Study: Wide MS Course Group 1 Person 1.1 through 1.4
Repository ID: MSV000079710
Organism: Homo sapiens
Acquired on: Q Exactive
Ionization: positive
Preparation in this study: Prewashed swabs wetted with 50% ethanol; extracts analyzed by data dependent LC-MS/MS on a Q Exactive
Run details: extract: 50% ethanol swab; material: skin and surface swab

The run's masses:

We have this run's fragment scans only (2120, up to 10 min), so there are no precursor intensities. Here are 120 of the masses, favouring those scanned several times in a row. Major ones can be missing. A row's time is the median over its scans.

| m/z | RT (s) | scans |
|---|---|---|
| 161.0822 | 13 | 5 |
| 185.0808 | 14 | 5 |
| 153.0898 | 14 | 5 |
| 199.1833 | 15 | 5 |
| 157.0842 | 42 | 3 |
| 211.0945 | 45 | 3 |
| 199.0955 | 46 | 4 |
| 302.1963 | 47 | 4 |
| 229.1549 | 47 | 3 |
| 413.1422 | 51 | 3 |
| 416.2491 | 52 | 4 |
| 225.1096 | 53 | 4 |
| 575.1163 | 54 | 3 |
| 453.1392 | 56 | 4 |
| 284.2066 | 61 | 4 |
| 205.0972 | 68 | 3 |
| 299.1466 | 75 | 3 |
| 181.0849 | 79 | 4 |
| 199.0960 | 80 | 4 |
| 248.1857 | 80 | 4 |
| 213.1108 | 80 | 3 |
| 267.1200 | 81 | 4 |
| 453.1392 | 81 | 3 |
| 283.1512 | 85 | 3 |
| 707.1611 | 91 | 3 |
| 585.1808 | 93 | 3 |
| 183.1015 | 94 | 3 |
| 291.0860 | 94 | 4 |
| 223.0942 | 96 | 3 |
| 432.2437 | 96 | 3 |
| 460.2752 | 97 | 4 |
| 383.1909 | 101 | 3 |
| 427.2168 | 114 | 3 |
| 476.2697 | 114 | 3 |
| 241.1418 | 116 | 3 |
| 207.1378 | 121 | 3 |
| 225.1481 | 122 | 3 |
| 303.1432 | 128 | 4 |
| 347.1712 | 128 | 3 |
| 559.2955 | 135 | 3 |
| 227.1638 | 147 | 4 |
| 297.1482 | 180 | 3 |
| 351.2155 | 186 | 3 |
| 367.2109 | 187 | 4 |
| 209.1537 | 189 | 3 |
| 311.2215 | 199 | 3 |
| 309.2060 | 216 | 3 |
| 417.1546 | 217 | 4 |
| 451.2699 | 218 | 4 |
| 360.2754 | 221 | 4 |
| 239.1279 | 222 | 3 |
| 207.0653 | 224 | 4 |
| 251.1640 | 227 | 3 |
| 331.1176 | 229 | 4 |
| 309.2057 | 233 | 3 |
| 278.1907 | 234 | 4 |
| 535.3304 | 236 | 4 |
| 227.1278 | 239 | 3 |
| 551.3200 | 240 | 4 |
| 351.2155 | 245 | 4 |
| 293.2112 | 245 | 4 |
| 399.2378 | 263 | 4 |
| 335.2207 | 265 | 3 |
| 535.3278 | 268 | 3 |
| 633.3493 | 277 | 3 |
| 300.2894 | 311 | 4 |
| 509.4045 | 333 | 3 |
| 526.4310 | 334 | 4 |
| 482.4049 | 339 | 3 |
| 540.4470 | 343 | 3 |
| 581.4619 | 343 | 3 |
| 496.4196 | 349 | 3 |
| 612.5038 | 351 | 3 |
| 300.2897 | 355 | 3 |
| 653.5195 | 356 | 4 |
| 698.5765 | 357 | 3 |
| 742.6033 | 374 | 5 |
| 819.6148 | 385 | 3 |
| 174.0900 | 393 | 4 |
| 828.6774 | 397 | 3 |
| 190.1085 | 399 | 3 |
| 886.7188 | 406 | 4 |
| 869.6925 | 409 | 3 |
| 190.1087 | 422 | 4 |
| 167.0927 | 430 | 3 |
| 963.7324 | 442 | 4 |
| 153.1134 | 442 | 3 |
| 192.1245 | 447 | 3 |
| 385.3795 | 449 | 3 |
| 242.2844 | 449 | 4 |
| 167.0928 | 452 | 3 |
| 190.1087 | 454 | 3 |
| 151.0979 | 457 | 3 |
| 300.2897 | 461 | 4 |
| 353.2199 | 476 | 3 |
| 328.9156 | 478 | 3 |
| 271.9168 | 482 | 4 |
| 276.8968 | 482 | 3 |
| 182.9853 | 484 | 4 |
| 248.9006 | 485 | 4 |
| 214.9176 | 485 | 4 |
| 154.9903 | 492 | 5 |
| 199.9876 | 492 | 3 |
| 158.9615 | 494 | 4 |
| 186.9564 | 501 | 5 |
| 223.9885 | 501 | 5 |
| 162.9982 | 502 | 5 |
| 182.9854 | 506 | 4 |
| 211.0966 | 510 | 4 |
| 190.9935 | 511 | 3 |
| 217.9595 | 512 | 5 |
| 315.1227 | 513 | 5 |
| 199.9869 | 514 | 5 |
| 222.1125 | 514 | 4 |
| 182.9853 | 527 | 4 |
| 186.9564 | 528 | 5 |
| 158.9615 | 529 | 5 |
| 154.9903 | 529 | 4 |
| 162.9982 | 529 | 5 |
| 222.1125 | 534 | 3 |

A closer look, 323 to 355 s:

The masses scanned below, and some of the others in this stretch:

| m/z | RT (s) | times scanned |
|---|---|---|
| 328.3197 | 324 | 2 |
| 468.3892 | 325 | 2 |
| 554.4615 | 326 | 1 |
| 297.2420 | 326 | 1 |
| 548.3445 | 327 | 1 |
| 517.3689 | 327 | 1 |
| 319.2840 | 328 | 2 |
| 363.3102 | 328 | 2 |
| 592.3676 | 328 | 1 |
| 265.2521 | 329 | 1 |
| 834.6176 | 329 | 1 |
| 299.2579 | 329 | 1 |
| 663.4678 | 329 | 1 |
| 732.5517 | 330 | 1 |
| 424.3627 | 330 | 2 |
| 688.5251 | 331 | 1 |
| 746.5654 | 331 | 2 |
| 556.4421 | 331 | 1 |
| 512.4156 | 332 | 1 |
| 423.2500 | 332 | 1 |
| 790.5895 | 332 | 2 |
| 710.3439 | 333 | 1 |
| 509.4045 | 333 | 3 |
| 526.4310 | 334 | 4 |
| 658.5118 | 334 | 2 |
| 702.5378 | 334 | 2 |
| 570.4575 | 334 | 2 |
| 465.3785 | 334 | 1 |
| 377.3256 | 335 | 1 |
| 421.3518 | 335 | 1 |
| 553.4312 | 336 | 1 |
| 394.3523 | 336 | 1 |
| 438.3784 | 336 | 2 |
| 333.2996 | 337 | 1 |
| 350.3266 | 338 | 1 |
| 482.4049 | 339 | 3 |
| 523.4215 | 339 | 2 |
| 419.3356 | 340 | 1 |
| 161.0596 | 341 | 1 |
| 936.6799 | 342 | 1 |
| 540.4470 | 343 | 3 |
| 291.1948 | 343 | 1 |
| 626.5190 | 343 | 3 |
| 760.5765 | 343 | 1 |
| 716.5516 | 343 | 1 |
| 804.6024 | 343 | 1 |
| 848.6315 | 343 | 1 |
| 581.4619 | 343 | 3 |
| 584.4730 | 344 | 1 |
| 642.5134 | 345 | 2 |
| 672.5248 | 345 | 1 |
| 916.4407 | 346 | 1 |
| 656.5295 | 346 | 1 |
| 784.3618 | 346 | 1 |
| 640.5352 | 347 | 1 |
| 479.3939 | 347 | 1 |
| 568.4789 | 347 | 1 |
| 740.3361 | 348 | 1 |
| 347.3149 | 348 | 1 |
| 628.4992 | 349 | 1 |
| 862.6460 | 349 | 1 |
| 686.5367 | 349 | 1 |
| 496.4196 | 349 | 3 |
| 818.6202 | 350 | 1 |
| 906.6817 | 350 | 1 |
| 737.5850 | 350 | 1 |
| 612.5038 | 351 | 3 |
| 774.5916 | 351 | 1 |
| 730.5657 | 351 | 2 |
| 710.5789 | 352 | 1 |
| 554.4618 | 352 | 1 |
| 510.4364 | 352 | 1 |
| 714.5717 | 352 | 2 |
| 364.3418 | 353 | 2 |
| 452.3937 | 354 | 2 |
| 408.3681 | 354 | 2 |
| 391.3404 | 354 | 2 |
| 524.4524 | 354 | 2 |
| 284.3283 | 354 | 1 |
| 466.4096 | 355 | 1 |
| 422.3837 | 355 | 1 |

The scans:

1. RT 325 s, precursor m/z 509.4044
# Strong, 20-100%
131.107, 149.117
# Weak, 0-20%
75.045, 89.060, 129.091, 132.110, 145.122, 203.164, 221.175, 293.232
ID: C27H57O8+; most likely C27H56O8 as [M+H]+. No structure assigned. Confidence 0.79.
Peak formulas, by exact mass:
m/z 293.232 C15H33O5+
m/z 221.175 C11H25O4+
m/z 203.164 C11H23O3+
m/z 149.117 C7H17O3+
m/z 145.122 C8H17O2+
m/z 131.107 C7H15O2+
m/z 129.091 C7H13O2+
m/z 75.045 C3H7O2+
Ranked candidates for C27H56O8 [M+H]+:
OCCCCOCCCCOCCCCOCCCCOCCCCOCCCCOCCCO (in silico): 0.15
none of these: 0.85

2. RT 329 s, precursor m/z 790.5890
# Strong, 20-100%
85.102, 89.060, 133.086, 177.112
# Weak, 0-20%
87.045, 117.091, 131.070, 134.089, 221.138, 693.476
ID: C39H84NO14+; most likely C39H80O14 as [M+NH4]+. No structure assigned. Confidence 0.84.
Peak formulas, by exact mass:
m/z 221.138 C10H21O5+
m/z 177.112 C8H17O4+
m/z 133.086 C6H13O3+
m/z 131.070 C6H11O3+
m/z 117.091 C6H13O2+
m/z 89.060 C4H9O2+
m/z 87.045 C4H7O2+
m/z 85.102 C6H13+
Ranked candidates for C39H80O14 [M+NH4]+:
CCCCCCCCCCCCCOCCOCCOCCOCCOCCOCCOCCOCCOCCOCCOCCOCCOCCO: 0.45
CC(C)CCCCCCCCCCOCCOCCOCCOCCOCCOCCOCCOCCOCCOCCOCCOCCOCCO: 0.05
none of these: 0.50

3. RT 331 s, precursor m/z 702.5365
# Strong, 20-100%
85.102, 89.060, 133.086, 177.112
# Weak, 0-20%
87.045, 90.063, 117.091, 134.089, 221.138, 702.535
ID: C35H76NO12+; most likely C35H72O12 as [M+NH4]+. No structure assigned. Confidence 0.80.
Peak formulas, by exact mass:
m/z 702.535 C35H76NO12+ (precursor)
m/z 221.138 C10H21O5+
m/z 177.112 C8H17O4+
m/z 133.086 C6H13O3+
m/z 117.091 C6H13O2+
m/z 89.060 C4H9O2+
m/z 87.045 C4H7O2+
m/z 85.102 C6H13+
Ranked candidates for C35H72O12 [M+NH4]+:
CCCCCCCCCCCCCOCCOCCOCCOCCOCCOCCOCCOCCOCCOCCOCCO: 0.47
CC(C)CCCCCCCCCCOCCOCCOCCOCCOCCOCCOCCOCCOCCOCCOCCO: 0.04
none of these: 0.49

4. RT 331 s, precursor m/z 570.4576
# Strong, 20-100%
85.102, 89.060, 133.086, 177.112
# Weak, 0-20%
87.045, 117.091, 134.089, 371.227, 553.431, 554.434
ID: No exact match. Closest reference: Polidocanol, CCCCCCCCCCCCOCCOCCOCCOCCOCCOCCOCCOCCOCCO ([M+NH4]+ 600.4681), shifted by -30.0106 (-CH2O). So [M+NH4]+ of C29H60O9. Treat the relationship as a lead only.
Peak formulas, by exact mass:
m/z 553.431 C29H61O9+ (loss of NH3)
m/z 371.227 C16H35O9+
m/z 177.112 C8H17O4+
m/z 133.086 C6H13O3+
m/z 117.091 C6H13O2+
m/z 89.060 C4H9O2+
m/z 87.045 C4H7O2+
m/z 85.102 C6H13+

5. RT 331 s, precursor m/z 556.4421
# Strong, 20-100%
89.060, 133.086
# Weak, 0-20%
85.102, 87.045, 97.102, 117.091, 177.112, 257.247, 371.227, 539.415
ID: Tentatively Octaethylene glycol monododecyl ether, CCCCCCCCCCCCOCCOCCOCCOCCOCCOCCOCCOCCO or a related isomer (C28H58O9, [M+NH4]+). Confidence 0.58.
Peak formulas, by exact mass:
m/z 539.415 C28H59O9+ (loss of NH3)
m/z 371.227 C16H35O9+
m/z 257.247 C16H33O2+
m/z 177.112 C8H17O4+
m/z 133.086 C6H13O3+
m/z 117.091 C6H13O2+
m/z 97.102 C7H13+
m/z 89.060 C4H9O2+
m/z 87.045 C4H7O2+
m/z 85.102 C6H13+

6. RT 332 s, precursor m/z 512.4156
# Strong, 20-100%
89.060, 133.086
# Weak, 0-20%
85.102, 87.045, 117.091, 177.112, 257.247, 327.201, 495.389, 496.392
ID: Likely Dodecylheptaglycol, CCCCCCCCCCCCOCCOCCOCCOCCOCCOCCOCCO or a close isomer (C26H54O8, [M+NH4]+). Confidence 0.70. Likely class: Organooxygen compounds.
Peak formulas, by exact mass:
m/z 495.389 C26H55O8+ (loss of NH3)
m/z 327.201 C14H31O8+
m/z 257.247 C16H33O2+
m/z 177.112 C8H17O4+
m/z 133.086 C6H13O3+
m/z 117.091 C6H13O2+
m/z 89.060 C4H9O2+
m/z 87.045 C4H7O2+
m/z 85.102 C6H13+

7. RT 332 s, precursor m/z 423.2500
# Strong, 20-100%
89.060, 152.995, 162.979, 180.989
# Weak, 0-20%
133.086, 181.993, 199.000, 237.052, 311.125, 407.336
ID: [M+H]+ of C20H39O7P; best candidate, uncertain: dibutyl 2-dibutoxyphosphorylbutanedioate, CCCCOC(=O)CC(C(=O)OCCCC)P(=O)(OCCCC)OCCCC. Confidence 0.54.
Peak formulas, by exact mass:
m/z 311.125 C12H24O7P+
m/z 237.052 C8H14O6P+
m/z 199.000 C4H8O7P+
m/z 180.989 C4H6O6P+
m/z 162.979 C4H4O5P+
m/z 152.995 C3H6O5P+
m/z 133.086 C6H13O3+
m/z 89.060 C4H9O2+
Ranked candidates for C20H39O7P [M+H]+:
dibutyl 2-dibutoxyphosphorylbutanedioate, CCCCOC(=O)CC(C(=O)OCCCC)P(=O)(OCCCC)OCCCC: 0.54
none of these: 0.46

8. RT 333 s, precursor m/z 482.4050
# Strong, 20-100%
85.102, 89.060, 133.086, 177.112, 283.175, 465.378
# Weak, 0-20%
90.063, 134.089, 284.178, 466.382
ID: C25H56NO7+; most likely C25H52O7 as [M+NH4]+. No structure assigned. Confidence 0.99. Likely class: Organooxygen compounds.
Peak formulas, by exact mass:
m/z 465.378 C25H53O7+ (loss of NH3)
m/z 283.175 C12H27O7+
m/z 85.102 C6H13+

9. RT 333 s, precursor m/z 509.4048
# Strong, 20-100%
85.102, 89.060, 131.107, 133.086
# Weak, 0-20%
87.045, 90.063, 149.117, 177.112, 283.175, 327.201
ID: C27H57O8+; most likely C27H56O8 as [M+H]+. No structure assigned. Confidence 0.98. Likely class: Organooxygen compounds.
Peak formulas, by exact mass:
m/z 327.201 C14H31O8+
m/z 283.175 C12H27O7+
m/z 149.117 C7H17O3+
m/z 131.107 C7H15O2+
m/z 87.045 C4H7O2+
m/z 85.102 C6H13+
Ranked candidates for C27H56O8 [M+H]+:
CCCCCCCCCCCCCOCCOCCOCCOCCOCCOCCOCCO: 0.13
CC(C)CCCCCCCCCCOCCOCCOCCOCCOCCOCCOCCO: 0.09
none of these: 0.78

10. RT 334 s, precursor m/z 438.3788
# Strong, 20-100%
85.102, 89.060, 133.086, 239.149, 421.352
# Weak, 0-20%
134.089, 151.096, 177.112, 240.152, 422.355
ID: C23H52NO6+; most likely C23H48O6 as [M+NH4]+. No structure assigned. Confidence 0.99.
Peak formulas, by exact mass:
m/z 421.352 C23H49O6+ (loss of NH3)
m/z 239.149 C10H23O6+
m/z 151.096 C6H15O4+
m/z 85.102 C6H13+

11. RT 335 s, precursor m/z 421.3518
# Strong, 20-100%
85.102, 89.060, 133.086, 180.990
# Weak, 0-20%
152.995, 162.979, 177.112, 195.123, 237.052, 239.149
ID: Elutes with scan 10, and the two masses fit one molecule, C23H48O6, as [M+NH4]+ there and [M+H]+ here. The ion is then C23H49O6+.
Peak formulas, by exact mass:
m/z 239.149 C10H23O6+
m/z 195.123 C8H19O5+
m/z 85.102 C6H13+

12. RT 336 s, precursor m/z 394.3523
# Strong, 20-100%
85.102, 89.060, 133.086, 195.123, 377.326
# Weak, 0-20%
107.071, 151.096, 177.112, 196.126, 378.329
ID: C21H48NO5+; most likely C21H44O5 as [M+NH4]+. No structure assigned. Confidence 0.97.
Peak formulas, by exact mass:
m/z 377.326 C21H45O5+ (loss of NH3)
m/z 195.123 C8H19O5+
m/z 151.096 C6H15O4+
m/z 107.071 C4H11O3+
m/z 85.102 C6H13+

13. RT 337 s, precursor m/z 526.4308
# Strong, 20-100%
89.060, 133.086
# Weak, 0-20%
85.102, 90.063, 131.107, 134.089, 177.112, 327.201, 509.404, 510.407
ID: Appears at about the same time as scan 1, and the two masses fit one molecule, C27H56O8, as [M+H]+ there and [M+NH4]+ here. That would make the ion C27H60NO8+.
Peak formulas, by exact mass:
m/z 509.404 C27H57O8+ (loss of NH3)
m/z 327.201 C14H31O8+
m/z 131.107 C7H15O2+
m/z 85.102 C6H13+
Ranked candidates for C27H56O8 [M+NH4]+:
CCCCCCCCCCCCCOCCOCCOCCOCCOCCOCCOCCO: 0.19
CCCCCCCCCCCC(C)OCCOCCOCCOCCOCCOCCOCCO (in silico): 0.10
none of these: 0.71

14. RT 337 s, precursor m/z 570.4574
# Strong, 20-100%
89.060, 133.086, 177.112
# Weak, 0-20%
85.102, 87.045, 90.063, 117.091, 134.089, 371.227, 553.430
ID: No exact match. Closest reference: Polidocanol, CCCCCCCCCCCCOCCOCCOCCOCCOCCOCCOCCOCCOCCO ([M+NH4]+ 600.4681), shifted by -30.0106 (-CH2O). Formula C29H60O9, [M+NH4]+. Treat the relationship as a lead only.
Peak formulas, by exact mass:
m/z 553.430 C29H61O9+ (loss of NH3)
m/z 371.227 C16H35O9+
m/z 177.112 C8H17O4+
m/z 133.086 C6H13O3+
m/z 117.091 C6H13O2+
m/z 89.060 C4H9O2+
m/z 87.045 C4H7O2+
m/z 85.102 C6H13+

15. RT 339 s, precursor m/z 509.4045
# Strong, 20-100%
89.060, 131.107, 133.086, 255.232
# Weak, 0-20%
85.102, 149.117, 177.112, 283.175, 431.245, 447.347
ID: C27H57O8+; most likely C27H56O8 as [M+H]+. No structure assigned. Confidence 0.90. Likely class: Organooxygen compounds.
Peak formulas, by exact mass:
m/z 283.175 C12H27O7+
m/z 255.232 C16H31O2+
m/z 149.117 C7H17O3+
m/z 131.107 C7H15O2+
m/z 85.102 C6H13+
Ranked candidates for C27H56O8 [M+H]+:
CCCCCCCCCCCCCOCCOCCOCCOCCOCCOCCOCCO: 0.11
CC(C)CCCCCCCCCCOCCOCCOCCOCCOCCOCCOCCO: 0.05
none of these: 0.84

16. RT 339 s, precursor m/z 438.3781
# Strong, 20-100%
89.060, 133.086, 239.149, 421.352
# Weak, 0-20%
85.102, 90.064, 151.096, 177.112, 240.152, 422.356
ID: C23H52NO6+; most likely C23H48O6 as [M+NH4]+. No structure assigned. Confidence 0.99. Likely class: Organooxygen compounds.
Peak formulas, by exact mass:
m/z 421.352 C23H49O6+ (loss of NH3)
m/z 239.149 C10H23O6+
m/z 151.096 C6H15O4+
m/z 85.102 C6H13+

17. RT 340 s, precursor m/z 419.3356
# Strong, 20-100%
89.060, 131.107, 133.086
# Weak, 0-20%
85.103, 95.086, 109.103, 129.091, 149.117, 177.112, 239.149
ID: C23H47O6+; most likely C23H46O6 as [M+H]+. No structure assigned. Confidence 0.84.
Peak formulas, by exact mass:
m/z 239.149 C10H23O6+
m/z 149.117 C7H17O3+
m/z 131.107 C7H15O2+
m/z 129.091 C7H13O2+
m/z 95.086 C7H11+

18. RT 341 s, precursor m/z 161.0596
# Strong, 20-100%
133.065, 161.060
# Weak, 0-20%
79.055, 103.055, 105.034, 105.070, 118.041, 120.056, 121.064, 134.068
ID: Composition C10H9O2+; not identified further. May be an in-source fragment. Confidence 0.99.
Peak formulas, by exact mass:
m/z 161.060 C10H9O2+ (precursor)
m/z 133.065 C9H9O+ (loss of CO)
m/z 105.070 C8H9+ (loss of C2O2)
m/z 105.034 C7H5O+ (loss of C3H4O)
m/z 103.055 C8H7+ (loss of C2H2O2)
m/z 79.055 C6H7+ (loss of C4H2O2)

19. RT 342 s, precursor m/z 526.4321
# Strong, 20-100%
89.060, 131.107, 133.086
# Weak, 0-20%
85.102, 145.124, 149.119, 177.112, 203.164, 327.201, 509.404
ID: This mass peaks at the same time as that of scan 1, and together they fit one molecule, C27H56O8, as [M+H]+ there and [M+NH4]+ here. So this ion is probably C27H60NO8+.
Peak formulas, by exact mass:
m/z 509.404 C27H57O8+ (loss of NH3)
m/z 327.201 C14H31O8+
m/z 203.164 C11H23O3+
m/z 131.107 C7H15O2+
m/z 85.102 C6H13+

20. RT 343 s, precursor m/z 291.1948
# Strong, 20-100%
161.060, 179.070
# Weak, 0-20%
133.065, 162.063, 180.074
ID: [M+H]+ of Octinoxate (C18H26O3); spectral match. CCCCC(CC)COC(=O)C=Cc1ccc(OC)cc1. (Cinnamic acids and derivatives).
Peak formulas, by exact mass:
m/z 179.070 C10H11O3+
m/z 161.060 C10H9O2+
m/z 133.065 C9H9O+

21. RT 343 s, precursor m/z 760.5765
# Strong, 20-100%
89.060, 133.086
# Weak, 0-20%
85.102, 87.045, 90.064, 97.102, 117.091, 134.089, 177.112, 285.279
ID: C38H82NO13+; most likely C38H78O13 as [M+NH4]+. No structure assigned. Confidence 0.97. Likely class: Organooxygen compounds.
Peak formulas, by exact mass:
m/z 285.279 C18H37O2+
m/z 177.112 C8H17O4+
m/z 133.086 C6H13O3+
m/z 117.091 C6H13O2+
m/z 97.102 C7H13+
m/z 89.060 C4H9O2+
m/z 87.045 C4H7O2+
m/z 85.102 C6H13+

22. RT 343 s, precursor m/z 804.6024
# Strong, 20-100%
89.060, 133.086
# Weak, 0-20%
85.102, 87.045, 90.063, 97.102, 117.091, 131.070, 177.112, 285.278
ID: C40H86NO14+; most likely C40H82O14 as [M+NH4]+. No structure assigned. Confidence 0.93. Likely class: Organooxygen compounds.
Peak formulas, by exact mass:
m/z 177.112 C8H17O4+
m/z 133.086 C6H13O3+
m/z 117.091 C6H13O2+
m/z 97.102 C7H13+
m/z 89.060 C4H9O2+
m/z 87.045 C4H7O2+
m/z 85.102 C6H13+
Ranked candidates for C40H82O14 [M+NH4]+:
CCCCCCCCCCCCCCOCCOCCOCCOCCOCCOCCOCCOCCOCCOCCOCCOCCOCCO: 0.49
none of these: 0.51

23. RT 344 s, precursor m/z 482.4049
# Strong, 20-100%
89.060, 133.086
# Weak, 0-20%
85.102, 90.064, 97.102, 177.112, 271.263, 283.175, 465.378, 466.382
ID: C25H56NO7+; most likely C25H52O7 as [M+NH4]+. No structure assigned. Confidence 0.99. Likely class: Organooxygen compounds.
Peak formulas, by exact mass:
m/z 465.378 C25H53O7+ (loss of NH3)
m/z 283.175 C12H27O7+
m/z 97.102 C7H13+
m/z 85.102 C6H13+

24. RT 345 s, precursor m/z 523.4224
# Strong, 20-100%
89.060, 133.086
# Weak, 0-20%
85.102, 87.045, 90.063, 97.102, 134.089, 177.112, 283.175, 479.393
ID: C28H59O8+; most likely C28H58O8 as [M+H]+. No structure assigned. Confidence 0.98. Likely class: Organooxygen compounds.
Peak formulas, by exact mass:
m/z 479.393 C26H55O7+ (loss of C2H4O)
m/z 283.175 C12H27O7+
m/z 87.045 C4H7O2+
m/z 85.102 C6H13+
Ranked candidates for C28H58O8 [M+H]+:
CCCCCCCCCCCCCCOCCOCCOCCOCCOCCOCCOCCO: 0.47
none of these: 0.53

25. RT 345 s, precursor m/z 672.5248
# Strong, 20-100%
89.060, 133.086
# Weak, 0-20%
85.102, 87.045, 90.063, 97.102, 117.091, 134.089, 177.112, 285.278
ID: C34H74NO11+; most likely C34H70O11 as [M+NH4]+. No structure assigned. Confidence 0.98. Likely class: Organooxygen compounds.
Peak formulas, by exact mass:
m/z 285.278 C18H37O2+
m/z 177.112 C8H17O4+
m/z 133.086 C6H13O3+
m/z 117.091 C6H13O2+
m/z 97.102 C7H13+
m/z 89.060 C4H9O2+
m/z 87.045 C4H7O2+
m/z 85.102 C6H13+
Ranked candidates for C34H70O11 [M+NH4]+:
CCCCCCCCCCCCCCOCCOCCOCCOCCOCCOCCOCCOCCOCCOCCO: 0.50
none of these: 0.50

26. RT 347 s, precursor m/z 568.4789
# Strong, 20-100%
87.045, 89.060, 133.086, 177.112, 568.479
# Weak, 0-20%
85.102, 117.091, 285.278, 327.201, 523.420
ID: C30H66NO8+; most likely C30H62O8 as [M+NH4]+. No structure assigned. Confidence 0.96. Likely class: Organooxygen compounds.
Peak formulas, by exact mass:
m/z 568.479 C30H66NO8+ (precursor)
m/z 523.420 C28H59O8+ (loss of C2H7N)
m/z 327.201 C14H31O8+
m/z 285.278 C18H37O2+
m/z 117.091 C6H13O2+
m/z 87.045 C4H7O2+
m/z 85.102 C6H13+
Ranked candidates for C30H62O8 [M+NH4]+:
CCCCCCCCCCCCCCCCOCCOCCOCCOCCOCCOCCOCCO: 0.60
none of these: 0.40

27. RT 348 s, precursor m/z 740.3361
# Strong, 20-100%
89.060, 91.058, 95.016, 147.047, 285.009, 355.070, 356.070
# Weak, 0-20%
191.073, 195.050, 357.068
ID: Low-mass fragments fit 89.060 C4H9O2+. No formula scored well. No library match.

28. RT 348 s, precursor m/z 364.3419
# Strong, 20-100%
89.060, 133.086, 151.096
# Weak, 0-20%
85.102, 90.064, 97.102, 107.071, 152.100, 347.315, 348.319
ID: Tentatively 2-[2-(2-tetradecoxyethoxy)ethoxy]ethanol, CCCCCCCCCCCCCCOCCOCCOCCO or a related isomer (C20H42O4, [M+NH4]+). Confidence 0.61. Likely class: Organooxygen compounds.
Peak formulas, by exact mass:
m/z 347.315 C20H43O4+ (loss of NH3)
m/z 151.096 C6H15O4+
m/z 107.071 C4H11O3+
m/z 85.102 C6H13+

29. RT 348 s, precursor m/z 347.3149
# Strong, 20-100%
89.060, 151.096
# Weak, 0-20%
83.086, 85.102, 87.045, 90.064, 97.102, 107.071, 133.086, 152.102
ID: Comes out with scan 28, and together they fit one molecule, C20H42O4, as [M+NH4]+ there and [M+H]+ here. So this ion is probably C20H43O4+.
Peak formulas, by exact mass:
m/z 151.096 C6H15O4+
m/z 107.071 C4H11O3+
m/z 85.102 C6H13+

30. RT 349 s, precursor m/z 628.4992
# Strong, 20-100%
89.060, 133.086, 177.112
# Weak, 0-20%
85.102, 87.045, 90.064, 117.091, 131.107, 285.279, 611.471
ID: Tentatively CCCCCCCCCCCCCCOCCOCCOCCOCCOCCOCCOCCOCCOCCO or a related isomer (C32H66O10, [M+NH4]+). Confidence 0.68. Likely class: Organooxygen compounds.
Peak formulas, by exact mass:
m/z 611.471 C32H67O10+ (loss of NH3)
m/z 285.279 C18H37O2+
m/z 177.112 C8H17O4+
m/z 133.086 C6H13O3+
m/z 131.107 C7H15O2+
m/z 117.091 C6H13O2+
m/z 89.060 C4H9O2+
m/z 87.045 C4H7O2+
m/z 85.102 C6H13+

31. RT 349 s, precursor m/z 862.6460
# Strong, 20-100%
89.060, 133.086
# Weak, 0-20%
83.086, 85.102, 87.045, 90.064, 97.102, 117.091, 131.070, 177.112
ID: C43H92NO15+; most likely C43H88O15 as [M+NH4]+. No structure assigned. Confidence 0.96. Likely class: Organooxygen compounds.
Peak formulas, by exact mass:
m/z 177.112 C8H17O4+
m/z 133.086 C6H13O3+
m/z 131.070 C6H11O3+
m/z 117.091 C6H13O2+
m/z 97.102 C7H13+
m/z 89.060 C4H9O2+
m/z 87.045 C4H7O2+
m/z 85.102 C6H13+
m/z 83.086 C6H11+

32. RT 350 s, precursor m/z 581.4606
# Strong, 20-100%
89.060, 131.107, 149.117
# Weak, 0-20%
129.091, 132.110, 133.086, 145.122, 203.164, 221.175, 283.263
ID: Ion formula probably C31H65O9+. This scan alone may not settle the call. Confidence 0.72.
Peak formulas, by exact mass:
m/z 283.263 C18H35O2+
m/z 221.175 C11H25O4+
m/z 203.164 C11H23O3+
m/z 149.117 C7H17O3+
m/z 145.122 C8H17O2+
m/z 131.107 C7H15O2+
m/z 129.091 C7H13O2+
Ranked candidates for C31H64O9 [M+H]+:
CCCCCCCCCCCCCCCOCCOCCOCCOCCOCCOCCOCCOCCO: 0.24
none of these: 0.76

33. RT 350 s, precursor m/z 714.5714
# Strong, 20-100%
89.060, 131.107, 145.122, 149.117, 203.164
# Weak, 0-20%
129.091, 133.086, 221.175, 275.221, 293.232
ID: C37H80NO11+; most likely C37H76O11 as [M+NH4]+. No structure assigned. This scan alone may not settle the call. Confidence 0.80.
Peak formulas, by exact mass:
m/z 293.232 C15H33O5+
m/z 275.221 C15H31O4+
m/z 221.175 C11H25O4+
m/z 203.164 C11H23O3+
m/z 149.117 C7H17O3+
m/z 145.122 C8H17O2+
m/z 131.107 C7H15O2+
m/z 129.091 C7H13O2+
Ranked candidates for C37H76O11 [M+NH4]+:
CCCCCCCCCCCCCCCCCOCCOCCOCCOCCOCCOCCOCCOCCOCCOCCO: 0.28
CCCCCCCCCCCCCCCOCCOCCOCCOCCOCCOCCOCCOCCOCCOCCOCC: 0.05
none of these: 0.67

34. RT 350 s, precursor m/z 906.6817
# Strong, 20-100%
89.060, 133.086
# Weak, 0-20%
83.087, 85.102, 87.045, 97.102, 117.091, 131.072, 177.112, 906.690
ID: Low-mass fragments fit 133.086 C6H13O3+, 117.091 C6H13O2+, 97.102 C7H13+, 89.060 C4H9O2+, 87.045 C4H7O2+, 85.102 C6H13+. No formula scored well. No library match.

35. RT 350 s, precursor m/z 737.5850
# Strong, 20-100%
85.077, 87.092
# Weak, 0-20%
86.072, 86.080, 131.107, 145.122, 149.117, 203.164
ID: Low-mass fragments fit 131.107 C7H15O2+, 87.092 C4H11N2+, 85.077 C4H9N2+. No formula scored well. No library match.

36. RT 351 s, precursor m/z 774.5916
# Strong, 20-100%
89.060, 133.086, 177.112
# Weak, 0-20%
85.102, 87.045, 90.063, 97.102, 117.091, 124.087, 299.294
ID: C39H84NO13+; most likely C39H80O13 as [M+NH4]+. No structure assigned. Confidence 0.98.
Peak formulas, by exact mass:
m/z 299.294 C19H39O2+
m/z 177.112 C8H17O4+
m/z 133.086 C6H13O3+
m/z 117.091 C6H13O2+
m/z 97.102 C7H13+
m/z 89.060 C4H9O2+
m/z 87.045 C4H7O2+
m/z 85.102 C6H13+
Ranked candidates for C39H80O13 [M+NH4]+:
CCCCCCCCCCCCCCCOCCOCCOCCOCCOCCOCCOCCOCCOCCOCCOCCOCCO: 0.49
none of these: 0.51

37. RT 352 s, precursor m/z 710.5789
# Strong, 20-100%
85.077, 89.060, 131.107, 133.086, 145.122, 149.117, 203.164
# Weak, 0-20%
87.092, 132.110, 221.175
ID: Low-mass fragments fit 149.117 C7H17O3+, 133.086 C6H13O3+, 131.107 C7H15O2+, 89.060 C4H9O2+, 87.092 C4H11N2+, 85.077 C4H9N2+. No formula scored well. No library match.

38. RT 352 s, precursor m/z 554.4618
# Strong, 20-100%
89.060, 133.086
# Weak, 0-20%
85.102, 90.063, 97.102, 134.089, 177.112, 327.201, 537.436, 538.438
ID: Level 3: related to the [M+NH4]+ ion of Polidocanol, CCCCCCCCCCCCOCCOCCOCCOCCOCCOCCOCCOCCOCCO, with -CH2O2 (-46.0055 Da). Ion C29H64NO8+, neutral C29H60O8. Treat the relationship as a lead only.
Peak formulas, by exact mass:
m/z 537.436 C29H61O8+ (loss of NH3)
m/z 327.201 C14H31O8+
m/z 97.102 C7H13+
m/z 85.102 C6H13+

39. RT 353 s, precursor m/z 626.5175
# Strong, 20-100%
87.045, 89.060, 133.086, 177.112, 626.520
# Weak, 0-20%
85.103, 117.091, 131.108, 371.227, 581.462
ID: C33H72NO9+; most likely C33H68O9 as [M+NH4]+. No structure assigned. Confidence 0.98. Likely class: Organooxygen compounds.
Peak formulas, by exact mass:
m/z 626.520 C33H72NO9+ (precursor)
m/z 581.462 C31H65O9+ (loss of C2H7N)
m/z 371.227 C16H35O9+
m/z 117.091 C6H13O2+
m/z 87.045 C4H7O2+
Ranked candidates for C33H68O9 [M+NH4]+:
CCCCCCCCCCCCCCCCCOCCOCCOCCOCCOCCOCCOCCOCCO: 0.44
CCCCCCCCCCCCCCCOCCOCCOCCOCCOCCOCCOCCOCCOCC: 0.03
none of these: 0.53

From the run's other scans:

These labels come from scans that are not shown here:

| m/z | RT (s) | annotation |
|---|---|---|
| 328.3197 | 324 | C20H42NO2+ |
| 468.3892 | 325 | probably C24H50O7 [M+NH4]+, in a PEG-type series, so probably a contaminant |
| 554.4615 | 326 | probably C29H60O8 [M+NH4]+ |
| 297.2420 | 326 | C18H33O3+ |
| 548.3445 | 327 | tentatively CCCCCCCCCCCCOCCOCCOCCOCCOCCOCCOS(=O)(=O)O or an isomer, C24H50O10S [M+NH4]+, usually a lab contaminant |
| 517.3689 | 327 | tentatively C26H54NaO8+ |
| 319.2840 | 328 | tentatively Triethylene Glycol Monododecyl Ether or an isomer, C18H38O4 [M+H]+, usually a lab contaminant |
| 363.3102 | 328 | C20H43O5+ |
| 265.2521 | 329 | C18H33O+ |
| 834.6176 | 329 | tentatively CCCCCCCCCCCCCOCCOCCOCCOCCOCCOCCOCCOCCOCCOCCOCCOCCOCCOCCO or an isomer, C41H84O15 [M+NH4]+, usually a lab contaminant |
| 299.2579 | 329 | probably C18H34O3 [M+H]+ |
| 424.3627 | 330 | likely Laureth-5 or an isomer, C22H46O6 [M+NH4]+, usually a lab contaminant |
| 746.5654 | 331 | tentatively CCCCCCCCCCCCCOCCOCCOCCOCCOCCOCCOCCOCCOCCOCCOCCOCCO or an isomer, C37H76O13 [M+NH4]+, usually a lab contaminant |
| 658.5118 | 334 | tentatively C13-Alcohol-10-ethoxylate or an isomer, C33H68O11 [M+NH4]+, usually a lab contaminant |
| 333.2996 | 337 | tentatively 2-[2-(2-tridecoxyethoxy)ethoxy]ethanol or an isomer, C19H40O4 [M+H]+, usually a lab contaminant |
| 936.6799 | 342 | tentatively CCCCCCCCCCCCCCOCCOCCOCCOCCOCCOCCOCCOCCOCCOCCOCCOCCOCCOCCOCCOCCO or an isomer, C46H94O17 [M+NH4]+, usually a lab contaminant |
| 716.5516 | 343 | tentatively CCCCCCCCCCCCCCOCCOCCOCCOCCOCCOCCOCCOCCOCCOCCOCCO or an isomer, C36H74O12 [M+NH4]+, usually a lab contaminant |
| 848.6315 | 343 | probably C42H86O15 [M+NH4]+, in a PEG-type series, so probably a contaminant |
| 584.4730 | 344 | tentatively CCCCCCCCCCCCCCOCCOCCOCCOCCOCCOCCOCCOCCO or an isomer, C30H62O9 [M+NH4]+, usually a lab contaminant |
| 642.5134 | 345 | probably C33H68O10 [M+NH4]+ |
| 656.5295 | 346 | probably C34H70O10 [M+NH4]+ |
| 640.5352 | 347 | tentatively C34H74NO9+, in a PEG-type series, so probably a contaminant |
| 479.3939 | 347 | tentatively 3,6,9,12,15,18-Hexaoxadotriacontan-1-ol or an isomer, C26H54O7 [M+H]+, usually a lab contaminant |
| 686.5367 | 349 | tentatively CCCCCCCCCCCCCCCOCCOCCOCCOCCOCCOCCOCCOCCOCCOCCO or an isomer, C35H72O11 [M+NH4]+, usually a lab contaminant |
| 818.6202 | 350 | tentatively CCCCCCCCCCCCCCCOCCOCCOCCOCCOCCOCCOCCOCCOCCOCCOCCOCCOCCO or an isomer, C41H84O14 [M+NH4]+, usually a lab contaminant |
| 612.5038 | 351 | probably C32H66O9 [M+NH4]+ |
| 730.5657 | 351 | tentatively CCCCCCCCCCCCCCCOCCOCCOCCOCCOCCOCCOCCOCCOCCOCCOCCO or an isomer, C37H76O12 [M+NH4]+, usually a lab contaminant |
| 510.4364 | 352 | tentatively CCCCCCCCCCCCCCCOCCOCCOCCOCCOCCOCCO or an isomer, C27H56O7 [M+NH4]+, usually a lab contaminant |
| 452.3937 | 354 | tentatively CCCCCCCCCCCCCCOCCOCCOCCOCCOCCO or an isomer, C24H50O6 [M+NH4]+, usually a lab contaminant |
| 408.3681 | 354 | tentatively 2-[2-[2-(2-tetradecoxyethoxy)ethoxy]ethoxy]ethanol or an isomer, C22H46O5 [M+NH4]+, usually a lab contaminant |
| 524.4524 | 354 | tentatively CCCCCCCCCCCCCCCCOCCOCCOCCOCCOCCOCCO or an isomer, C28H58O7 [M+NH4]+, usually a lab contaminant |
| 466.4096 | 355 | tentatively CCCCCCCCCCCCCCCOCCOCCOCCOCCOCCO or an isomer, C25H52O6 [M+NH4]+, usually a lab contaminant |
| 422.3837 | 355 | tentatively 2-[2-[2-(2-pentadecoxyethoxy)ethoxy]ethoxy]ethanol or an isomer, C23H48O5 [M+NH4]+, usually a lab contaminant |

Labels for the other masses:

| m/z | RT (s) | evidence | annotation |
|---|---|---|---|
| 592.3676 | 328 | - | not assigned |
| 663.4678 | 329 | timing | probably [M+Na]+ of the molecule that gives 658.5118 (tentatively C13-Alcohol-10-ethoxylate or an isomer), usually a lab contaminant |
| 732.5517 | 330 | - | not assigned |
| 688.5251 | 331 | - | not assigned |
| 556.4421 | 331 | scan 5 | tentatively Octaethylene glycol monododecyl ether or an isomer, C28H58O9 [M+NH4]+, usually a lab contaminant |
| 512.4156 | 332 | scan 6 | likely Dodecylheptaglycol or an isomer, C26H54O8 [M+NH4]+, usually a lab contaminant |
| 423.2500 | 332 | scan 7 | tentatively dibutyl 2-dibutoxyphosphorylbutanedioate, C20H39O7P [M+H]+, usually a lab contaminant |
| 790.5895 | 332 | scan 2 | probably C39H80O14 [M+NH4]+ |
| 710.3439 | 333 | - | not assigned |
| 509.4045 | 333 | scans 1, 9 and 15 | probably C27H56O8 [M+H]+, in a PEG-type series, so probably a contaminant |
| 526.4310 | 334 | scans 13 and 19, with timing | probably [M+NH4]+ of the molecule that gives 509.4045 (C27H56O8), in a PEG-type series, so probably a contaminant |
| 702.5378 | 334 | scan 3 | probably C35H72O12 [M+NH4]+ |
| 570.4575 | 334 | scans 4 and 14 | probably C29H60O9 [M+NH4]+, in a PEG-type series, so probably a contaminant |
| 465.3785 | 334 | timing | probably [M+H]+ of the molecule that gives 482.4049 (C25H52O7), in a PEG-type series, so probably a contaminant |
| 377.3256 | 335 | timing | probably [M+H]+ of the molecule that gives 394.3523 (C21H44O5), in a PEG-type series, so probably a contaminant |
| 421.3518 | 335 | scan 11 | probably C23H48O6 [M+H]+, in a PEG-type series, so probably a contaminant |
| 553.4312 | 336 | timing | probably [M+H]+ of the molecule that gives 570.4575 (C29H60O9), in a PEG-type series, so probably a contaminant |
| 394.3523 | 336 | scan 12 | probably C21H44O5 [M+NH4]+, in a PEG-type series, so probably a contaminant |
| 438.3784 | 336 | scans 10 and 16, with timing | probably [M+NH4]+ of the molecule that gives 421.3518 (C23H48O6), in a PEG-type series, so probably a contaminant |
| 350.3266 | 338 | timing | probably [M+NH4]+ of the molecule that gives 333.2996 (tentatively 2-[2-(2-tridecoxyethoxy)ethoxy]ethanol or an isomer), usually a lab contaminant |
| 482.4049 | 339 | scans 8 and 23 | probably C25H52O7 [M+NH4]+, in a PEG-type series, so probably a contaminant |
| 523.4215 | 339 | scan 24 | probably C28H58O8 [M+H]+ |
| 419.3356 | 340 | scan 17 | probably C23H46O6 [M+H]+ |
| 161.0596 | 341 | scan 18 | C10H9O2+ |
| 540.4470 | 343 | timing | probably [M+NH4]+ of the molecule that gives 523.4215 (C28H58O8) |
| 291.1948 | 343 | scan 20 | putatively Octinoxate, C18H26O3 [M+H]+, usually a lab contaminant |
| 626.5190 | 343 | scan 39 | probably C33H68O9 [M+NH4]+ |
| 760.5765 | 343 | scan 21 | probably C38H78O13 [M+NH4]+, in a PEG-type series, so probably a contaminant |
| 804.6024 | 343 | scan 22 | probably C40H82O14 [M+NH4]+, in a PEG-type series, so probably a contaminant |
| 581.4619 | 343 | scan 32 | tentatively C31H65O9+ |
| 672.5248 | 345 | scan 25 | probably C34H70O11 [M+NH4]+, in a PEG-type series, so probably a contaminant |
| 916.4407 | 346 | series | likely an ethoxylated polymer, one of a series with steps of C2H4O |
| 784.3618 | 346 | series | likely an ethoxylated polymer, one of a series with steps of C2H4O |
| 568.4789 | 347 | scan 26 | probably C30H62O8 [M+NH4]+ |
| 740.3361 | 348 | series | likely an ethoxylated polymer, one of a series with steps of C2H4O |
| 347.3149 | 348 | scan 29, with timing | probably [M+H]+ of the molecule that gives 364.3418 (tentatively 2-[2-(2-tetradecoxyethoxy)ethoxy]ethanol or an isomer), usually a lab contaminant |
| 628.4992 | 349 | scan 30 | tentatively CCCCCCCCCCCCCCOCCOCCOCCOCCOCCOCCOCCOCCOCCO or an isomer, C32H66O10 [M+NH4]+, usually a lab contaminant |
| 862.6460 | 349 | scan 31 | probably C43H88O15 [M+NH4]+ |
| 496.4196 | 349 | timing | probably [M+NH4]+ of the molecule that gives 479.3939 (tentatively 3,6,9,12,15,18-Hexaoxadotriacontan-1-ol or an isomer), usually a lab contaminant |
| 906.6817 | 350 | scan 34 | not assigned |
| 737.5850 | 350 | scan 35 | not assigned |
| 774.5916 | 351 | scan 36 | probably C39H80O13 [M+NH4]+ |
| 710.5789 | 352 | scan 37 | not assigned |
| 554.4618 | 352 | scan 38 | probably C29H60O8 [M+NH4]+ |
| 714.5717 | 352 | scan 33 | probably C37H76O11 [M+NH4]+ |
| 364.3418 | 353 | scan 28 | tentatively 2-[2-(2-tetradecoxyethoxy)ethoxy]ethanol or an isomer, C20H42O4 [M+NH4]+, usually a lab contaminant |
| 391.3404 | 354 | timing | probably [M+H]+ of the molecule that gives 408.3681 (C22H46O5), usually a lab contaminant |
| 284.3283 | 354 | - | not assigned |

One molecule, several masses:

- At 333 s, 2 masses probably come from one molecule, C27H56O8, in a PEG-type series, so probably a contaminant: 509.4045 [M+H]+ and 526.4310 [M+NH4]+.
- At 334 s, 2 masses probably come from one molecule, tentatively C13-Alcohol-10-ethoxylate or an isomer (C33H68O11), usually a lab contaminant: 658.5118 [M+NH4]+ and 663.4678 [M+Na]+.
- At 334 s, 2 masses probably come from one molecule, C29H60O9, in a PEG-type series, so probably a contaminant: 570.4575 [M+NH4]+ and 553.4312 [M+H]+.
- At 335 s, 2 masses probably come from one molecule, C23H48O6, in a PEG-type series, so probably a contaminant: 421.3518 [M+H]+ and 438.3784 [M+NH4]+.
- At 336 s, 2 masses probably come from one molecule, C21H44O5, in a PEG-type series, so probably a contaminant: 394.3523 [M+NH4]+ and 377.3256 [M+H]+.
- At 337 s, 2 masses probably come from one molecule, tentatively 2-[2-(2-tridecoxyethoxy)ethoxy]ethanol or an isomer (C19H40O4), usually a lab contaminant: 333.2996 [M+H]+ and 350.3266 [M+NH4]+.
- At 339 s, 2 masses probably come from one molecule, C25H52O7, in a PEG-type series, so probably a contaminant: 482.4049 [M+NH4]+ and 465.3785 [M+H]+.
- At 339 s, 2 masses probably come from one molecule, C28H58O8: 523.4215 [M+H]+ and 540.4470 [M+NH4]+.
- At 347 s, 2 masses probably come from one molecule, tentatively 3,6,9,12,15,18-Hexaoxadotriacontan-1-ol or an isomer (C26H54O7), usually a lab contaminant: 479.3939 [M+H]+ and 496.4196 [M+NH4]+.
- At 353 s, 2 masses probably come from one molecule, tentatively 2-[2-(2-tetradecoxyethoxy)ethoxy]ethanol or an isomer (C20H42O4), usually a lab contaminant: 364.3418 [M+NH4]+ and 347.3149 [M+H]+.
- At 354 s, 2 masses probably come from one molecule, tentatively 2-[2-[2-(2-tetradecoxyethoxy)ethoxy]ethoxy]ethanol or an isomer (C22H46O5), usually a lab contaminant: 408.3681 [M+NH4]+ and 391.3404 [M+H]+.